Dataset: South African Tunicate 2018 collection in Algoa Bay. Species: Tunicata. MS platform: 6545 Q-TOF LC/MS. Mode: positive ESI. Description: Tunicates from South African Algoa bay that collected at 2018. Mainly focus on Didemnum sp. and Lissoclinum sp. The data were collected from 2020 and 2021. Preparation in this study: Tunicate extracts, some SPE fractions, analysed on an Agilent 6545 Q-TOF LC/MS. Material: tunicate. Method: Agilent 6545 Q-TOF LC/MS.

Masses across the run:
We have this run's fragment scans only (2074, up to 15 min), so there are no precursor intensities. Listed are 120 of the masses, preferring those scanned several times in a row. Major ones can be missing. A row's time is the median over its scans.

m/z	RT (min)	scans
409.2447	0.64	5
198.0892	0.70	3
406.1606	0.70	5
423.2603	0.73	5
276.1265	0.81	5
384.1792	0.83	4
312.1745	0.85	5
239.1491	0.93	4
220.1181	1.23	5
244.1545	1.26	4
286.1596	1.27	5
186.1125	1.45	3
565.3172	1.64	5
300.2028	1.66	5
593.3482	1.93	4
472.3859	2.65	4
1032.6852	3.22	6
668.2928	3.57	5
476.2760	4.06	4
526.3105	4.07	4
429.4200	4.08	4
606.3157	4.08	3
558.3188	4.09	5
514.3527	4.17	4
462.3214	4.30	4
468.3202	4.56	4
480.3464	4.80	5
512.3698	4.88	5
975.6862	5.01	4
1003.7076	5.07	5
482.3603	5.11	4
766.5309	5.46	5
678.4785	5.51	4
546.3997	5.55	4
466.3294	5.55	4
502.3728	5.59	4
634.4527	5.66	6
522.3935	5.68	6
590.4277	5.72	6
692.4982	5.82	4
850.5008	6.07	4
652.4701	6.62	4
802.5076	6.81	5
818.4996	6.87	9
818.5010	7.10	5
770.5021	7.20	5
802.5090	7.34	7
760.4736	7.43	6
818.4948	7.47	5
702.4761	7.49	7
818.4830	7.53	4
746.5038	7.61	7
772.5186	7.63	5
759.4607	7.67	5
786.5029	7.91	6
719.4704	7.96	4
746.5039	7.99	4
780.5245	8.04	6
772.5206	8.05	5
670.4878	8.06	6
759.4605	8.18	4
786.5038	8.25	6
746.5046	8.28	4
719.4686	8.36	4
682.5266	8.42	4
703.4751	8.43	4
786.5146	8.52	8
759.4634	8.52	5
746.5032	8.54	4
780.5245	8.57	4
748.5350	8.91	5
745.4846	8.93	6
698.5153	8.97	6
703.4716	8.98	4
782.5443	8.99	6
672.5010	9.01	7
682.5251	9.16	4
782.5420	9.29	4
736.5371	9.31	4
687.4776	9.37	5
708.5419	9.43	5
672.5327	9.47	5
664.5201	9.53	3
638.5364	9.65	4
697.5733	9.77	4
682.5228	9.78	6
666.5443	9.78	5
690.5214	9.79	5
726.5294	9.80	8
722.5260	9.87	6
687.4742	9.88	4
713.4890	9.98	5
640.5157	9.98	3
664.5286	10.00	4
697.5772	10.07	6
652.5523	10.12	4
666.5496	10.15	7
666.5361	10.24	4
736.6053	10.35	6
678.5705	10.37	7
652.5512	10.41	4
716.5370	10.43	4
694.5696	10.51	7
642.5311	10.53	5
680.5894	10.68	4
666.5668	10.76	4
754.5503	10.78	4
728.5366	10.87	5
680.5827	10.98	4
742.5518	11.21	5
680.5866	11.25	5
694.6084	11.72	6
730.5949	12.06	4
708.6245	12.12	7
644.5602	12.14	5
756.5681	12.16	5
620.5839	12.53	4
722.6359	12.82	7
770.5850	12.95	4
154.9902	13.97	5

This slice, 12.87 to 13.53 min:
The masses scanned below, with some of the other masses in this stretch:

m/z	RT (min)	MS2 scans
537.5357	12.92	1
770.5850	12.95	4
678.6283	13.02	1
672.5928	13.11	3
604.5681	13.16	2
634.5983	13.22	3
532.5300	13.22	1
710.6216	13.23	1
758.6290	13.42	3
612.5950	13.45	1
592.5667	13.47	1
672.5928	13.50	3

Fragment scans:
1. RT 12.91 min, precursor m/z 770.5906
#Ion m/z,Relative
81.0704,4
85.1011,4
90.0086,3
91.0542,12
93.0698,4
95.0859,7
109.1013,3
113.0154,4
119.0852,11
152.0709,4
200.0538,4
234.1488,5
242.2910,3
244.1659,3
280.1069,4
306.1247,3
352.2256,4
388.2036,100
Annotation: By mass alone: 119.0852 C9H11+, 95.0859 C7H11+, 91.0542 C7H7+.

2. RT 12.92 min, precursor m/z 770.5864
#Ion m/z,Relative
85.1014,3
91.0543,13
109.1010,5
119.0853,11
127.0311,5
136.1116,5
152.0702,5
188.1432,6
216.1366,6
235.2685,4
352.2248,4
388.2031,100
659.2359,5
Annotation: By mass alone: 136.1116 C9H14N+, 119.0853 C9H11+, 91.0543 C7H7+.

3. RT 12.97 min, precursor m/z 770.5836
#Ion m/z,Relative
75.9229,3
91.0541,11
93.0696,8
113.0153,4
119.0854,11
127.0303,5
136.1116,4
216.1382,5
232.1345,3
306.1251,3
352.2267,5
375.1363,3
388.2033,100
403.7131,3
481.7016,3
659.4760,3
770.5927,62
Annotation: By mass alone: 119.0854 C9H11+, 93.0696 C7H9+, 91.0541 C7H7+.

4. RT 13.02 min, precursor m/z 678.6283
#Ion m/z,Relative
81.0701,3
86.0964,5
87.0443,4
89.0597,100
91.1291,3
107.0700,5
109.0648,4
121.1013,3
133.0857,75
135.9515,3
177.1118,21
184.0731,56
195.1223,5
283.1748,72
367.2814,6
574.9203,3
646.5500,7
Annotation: By mass alone: 89.0597 C4H9O2+, 86.0964 C5H12N+. Commonly read as 89.0597 (polyethylene glycol unit), though other structures fit.

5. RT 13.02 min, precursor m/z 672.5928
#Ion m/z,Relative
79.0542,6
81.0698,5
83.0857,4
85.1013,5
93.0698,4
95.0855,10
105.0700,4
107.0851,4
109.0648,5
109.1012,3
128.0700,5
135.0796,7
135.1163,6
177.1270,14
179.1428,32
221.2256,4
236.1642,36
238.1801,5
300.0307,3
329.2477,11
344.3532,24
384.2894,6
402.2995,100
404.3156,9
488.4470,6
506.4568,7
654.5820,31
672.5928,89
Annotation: Ion formula probably C43H78NO4+.
Annotated peaks: m/z 672.5928 C43H78NO4+ (precursor) | m/z 654.5820 C43H76NO3+ loss of H2O | m/z 506.4568 C32H60NO3+ | m/z 488.4470 C32H58NO2+ | m/z 404.3156 C25H42NO3+ | m/z 402.2995 C25H40NO3+ | m/z 344.3532 C21H46NO2+ | m/z 329.2477 C22H33O2+ | m/z 238.1801 C14H24NO2+ | m/z 236.1642 C14H22NO2+ | m/z 179.1428 C12H19O+ | m/z 177.1270 C12H17O+ | m/z 135.1163 C10H15+ | m/z 135.0796 C9H11O+ | m/z 128.0700 C6H10NO2+ | m/z 109.0648 C7H9O+ | m/z 95.0855 C7H11+ | m/z 85.1013 C6H13+ | m/z 81.0698 C6H9+ | m/z 79.0542 C6H7+

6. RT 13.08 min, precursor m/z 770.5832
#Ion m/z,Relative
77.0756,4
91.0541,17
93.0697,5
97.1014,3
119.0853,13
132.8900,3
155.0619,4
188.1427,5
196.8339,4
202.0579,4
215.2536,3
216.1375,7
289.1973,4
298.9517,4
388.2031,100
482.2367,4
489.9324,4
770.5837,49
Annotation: By mass alone: 119.0853 C9H11+, 93.0697 C7H9+, 91.0541 C7H7+. Commonly read as 91.0541 (benzyl or tropylium), though other structures fit.

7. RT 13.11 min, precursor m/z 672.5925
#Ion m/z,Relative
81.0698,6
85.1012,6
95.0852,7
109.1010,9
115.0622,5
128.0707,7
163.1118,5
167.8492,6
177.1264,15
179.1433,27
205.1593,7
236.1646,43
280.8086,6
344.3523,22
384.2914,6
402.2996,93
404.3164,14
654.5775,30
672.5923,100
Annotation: Ion formula probably C43H78NO4+.
Annotated peaks: m/z 672.5923 C43H78NO4+ (precursor) | m/z 654.5775 C43H76NO3+ loss of H2O | m/z 404.3164 C25H42NO3+ | m/z 402.2996 C25H40NO3+ | m/z 344.3523 C21H46NO2+ | m/z 236.1646 C14H22NO2+ | m/z 205.1593 C14H21O+ | m/z 179.1433 C12H19O+ | m/z 177.1264 C12H17O+ | m/z 163.1118 C11H15O+ | m/z 128.0707 C6H10NO2+ | m/z 109.1010 C8H13+ | m/z 95.0852 C7H11+ | m/z 85.1012 C6H13+ | m/z 81.0698 C6H9+

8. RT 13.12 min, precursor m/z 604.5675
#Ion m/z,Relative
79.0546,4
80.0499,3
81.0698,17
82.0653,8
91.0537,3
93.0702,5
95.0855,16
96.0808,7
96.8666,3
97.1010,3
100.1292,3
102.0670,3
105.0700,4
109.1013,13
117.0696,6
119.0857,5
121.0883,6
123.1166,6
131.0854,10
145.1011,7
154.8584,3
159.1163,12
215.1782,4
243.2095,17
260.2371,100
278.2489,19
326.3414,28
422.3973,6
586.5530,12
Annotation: Ion C39H74NO3+; neutral C39H73NO3, RDBE 4; structure open.
Annotated peaks: m/z 586.5530 C39H72NO2+ loss of H2O | m/z 422.3973 C27H52NO2+ | m/z 326.3414 C21H44NO+ | m/z 278.2489 C18H32NO+ | m/z 260.2371 C18H30N+ | m/z 243.2095 C18H27+ | m/z 215.1782 C16H23+ | m/z 159.1163 C12H15+ | m/z 145.1011 C11H13+ | m/z 131.0854 C10H11+ | m/z 123.1166 C9H15+ | m/z 119.0857 C9H11+ | m/z 117.0696 C9H9+ | m/z 109.1013 C8H13+ | m/z 105.0700 C8H9+ | m/z 96.0808 C6H10N+ | m/z 95.0855 C7H11+ | m/z 93.0702 C7H9+ | m/z 82.0653 C5H8N+ | m/z 81.0698 C6H9+

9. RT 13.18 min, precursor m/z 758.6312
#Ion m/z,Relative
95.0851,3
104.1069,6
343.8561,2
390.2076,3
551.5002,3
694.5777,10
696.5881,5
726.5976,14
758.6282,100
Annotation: By mass alone: 104.1069 C5H14NO+, 95.0851 C7H11+. Commonly read as 104.1069 (choline), though other structures fit.

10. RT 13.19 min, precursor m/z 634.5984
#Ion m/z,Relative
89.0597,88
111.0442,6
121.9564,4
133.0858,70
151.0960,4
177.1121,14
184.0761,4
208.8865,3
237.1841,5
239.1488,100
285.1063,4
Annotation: By mass alone: 111.0442 C6H7O2+, 89.0597 C4H9O2+. Commonly read as 89.0597 (polyethylene glycol unit), though other structures fit.

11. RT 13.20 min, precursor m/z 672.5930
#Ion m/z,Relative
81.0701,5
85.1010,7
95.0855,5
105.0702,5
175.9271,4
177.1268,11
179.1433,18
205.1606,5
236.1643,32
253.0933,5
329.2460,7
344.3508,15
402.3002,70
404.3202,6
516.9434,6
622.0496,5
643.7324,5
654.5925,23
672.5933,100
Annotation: Ion formula probably C43H78NO4+.
Annotated peaks: m/z 672.5933 C43H78NO4+ (precursor) | m/z 402.3002 C25H40NO3+ | m/z 344.3508 C21H46NO2+ | m/z 329.2460 C22H33O2+ | m/z 236.1643 C14H22NO2+ | m/z 179.1433 C12H19O+ | m/z 177.1268 C12H17O+ | m/z 105.0702 C8H9+ | m/z 95.0855 C7H11+ | m/z 85.1010 C6H13+ | m/z 81.0701 C6H9+

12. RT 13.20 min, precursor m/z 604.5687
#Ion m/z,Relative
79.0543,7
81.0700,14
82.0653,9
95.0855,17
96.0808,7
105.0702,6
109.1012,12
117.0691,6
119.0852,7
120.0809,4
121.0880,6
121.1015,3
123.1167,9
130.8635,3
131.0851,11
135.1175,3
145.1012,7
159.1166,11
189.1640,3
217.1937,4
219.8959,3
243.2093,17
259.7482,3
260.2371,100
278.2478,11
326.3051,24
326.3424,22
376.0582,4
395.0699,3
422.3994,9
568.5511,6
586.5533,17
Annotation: By mass alone: 159.1166 C12H15+, 145.1012 C11H13+, 131.0851 C10H11+, 123.1167 C9H15+, 119.0852 C9H11+, 117.0691 C9H9+, 109.1012 C8H13+, 105.0702 C8H9+, 96.0808 C6H10N+, 95.0855 C7H11+, 82.0653 C5H8N+, 81.0700 C6H9+, 79.0543 C6H7+. Ranked ion formulas (unconfirmed): C39H74NO3+ 0.46.

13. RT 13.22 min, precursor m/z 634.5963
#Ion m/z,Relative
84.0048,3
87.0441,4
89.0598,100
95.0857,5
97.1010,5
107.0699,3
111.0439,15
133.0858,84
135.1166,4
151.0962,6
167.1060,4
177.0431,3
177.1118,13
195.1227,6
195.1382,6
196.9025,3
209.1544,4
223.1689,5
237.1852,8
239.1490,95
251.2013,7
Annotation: By mass alone: 97.1010 C7H13+, 89.0598 C4H9O2+. Commonly read as 89.0598 (polyethylene glycol unit), though other structures fit.

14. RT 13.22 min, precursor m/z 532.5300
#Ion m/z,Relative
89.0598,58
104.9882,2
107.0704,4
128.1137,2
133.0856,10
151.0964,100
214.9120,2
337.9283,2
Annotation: [M+NH4]+ of C32H66O4; a weak lead is 2-[2-(2-hexacosoxyethoxy)ethoxy]ethanol, CCCCCCCCCCCCCCCCCCCCCCCCCCOCCOCCOCCO or something close to it. Likely class: Organooxygen compounds.
Annotated peaks: m/z 151.0964 C6H15O4+

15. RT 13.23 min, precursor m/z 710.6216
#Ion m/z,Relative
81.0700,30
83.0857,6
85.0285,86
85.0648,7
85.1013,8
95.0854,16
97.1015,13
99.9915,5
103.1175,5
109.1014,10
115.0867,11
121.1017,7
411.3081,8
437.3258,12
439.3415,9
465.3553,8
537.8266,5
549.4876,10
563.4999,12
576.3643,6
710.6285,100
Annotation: By mass alone: 121.1017 C9H13+, 115.0867 C5H11N2O+, 109.1014 C8H13+, 97.1015 C7H13+, 95.0854 C7H11+, 85.1013 C6H13+, 85.0285 C4H5O2+, 83.0857 C6H11+, 81.0700 C6H9+.

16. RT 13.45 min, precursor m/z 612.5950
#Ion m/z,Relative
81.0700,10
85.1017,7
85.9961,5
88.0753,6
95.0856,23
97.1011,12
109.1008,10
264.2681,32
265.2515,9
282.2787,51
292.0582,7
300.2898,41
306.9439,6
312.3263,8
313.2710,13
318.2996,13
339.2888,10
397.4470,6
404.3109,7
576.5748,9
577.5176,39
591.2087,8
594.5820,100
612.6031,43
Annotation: Ion C38H78NO4+, likely [M+H]+ of C38H77NO4; structure open. Likely class: Sphingolipids.
Annotated peaks: m/z 594.5820 C38H76NO3+ loss of H2O | m/z 318.2996 C18H40NO3+ | m/z 312.3263 C20H42NO+ | m/z 300.2898 C18H38NO2+ | m/z 282.2787 C18H36NO+ | m/z 265.2515 C18H33O+ | m/z 264.2681 C18H34N+ | m/z 109.1008 C8H13+ | m/z 97.1011 C7H13+ | m/z 95.0856 C7H11+ | m/z 88.0753 C4H10NO+ | m/z 85.1017 C6H13+ | m/z 81.0700 C6H9+

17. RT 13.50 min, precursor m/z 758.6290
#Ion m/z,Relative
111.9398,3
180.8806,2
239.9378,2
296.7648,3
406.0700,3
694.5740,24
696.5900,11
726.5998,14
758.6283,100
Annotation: Precursor loses CH4O to 726.5998. Ranked ion formulas (unconfirmed): C47H84NO6+ 0.45.

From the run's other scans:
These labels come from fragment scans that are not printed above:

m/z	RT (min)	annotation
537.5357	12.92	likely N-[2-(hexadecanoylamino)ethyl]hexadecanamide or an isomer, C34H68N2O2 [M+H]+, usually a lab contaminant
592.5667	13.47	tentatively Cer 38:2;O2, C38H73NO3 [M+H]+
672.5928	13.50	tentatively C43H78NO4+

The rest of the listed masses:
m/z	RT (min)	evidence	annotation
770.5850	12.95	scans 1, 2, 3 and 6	no label
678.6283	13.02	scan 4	no label
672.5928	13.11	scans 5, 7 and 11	tentatively C43H78NO4+
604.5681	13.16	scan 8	C39H74NO3+
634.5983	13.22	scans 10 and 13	no label
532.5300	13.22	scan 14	tentatively 2-[2-(2-hexacosoxyethoxy)ethoxy]ethanol or an isomer, C32H66O4 [M+NH4]+, usually a lab contaminant
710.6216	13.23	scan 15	no label
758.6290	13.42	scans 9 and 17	no label
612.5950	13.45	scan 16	probably C38H77NO4 [M+H]+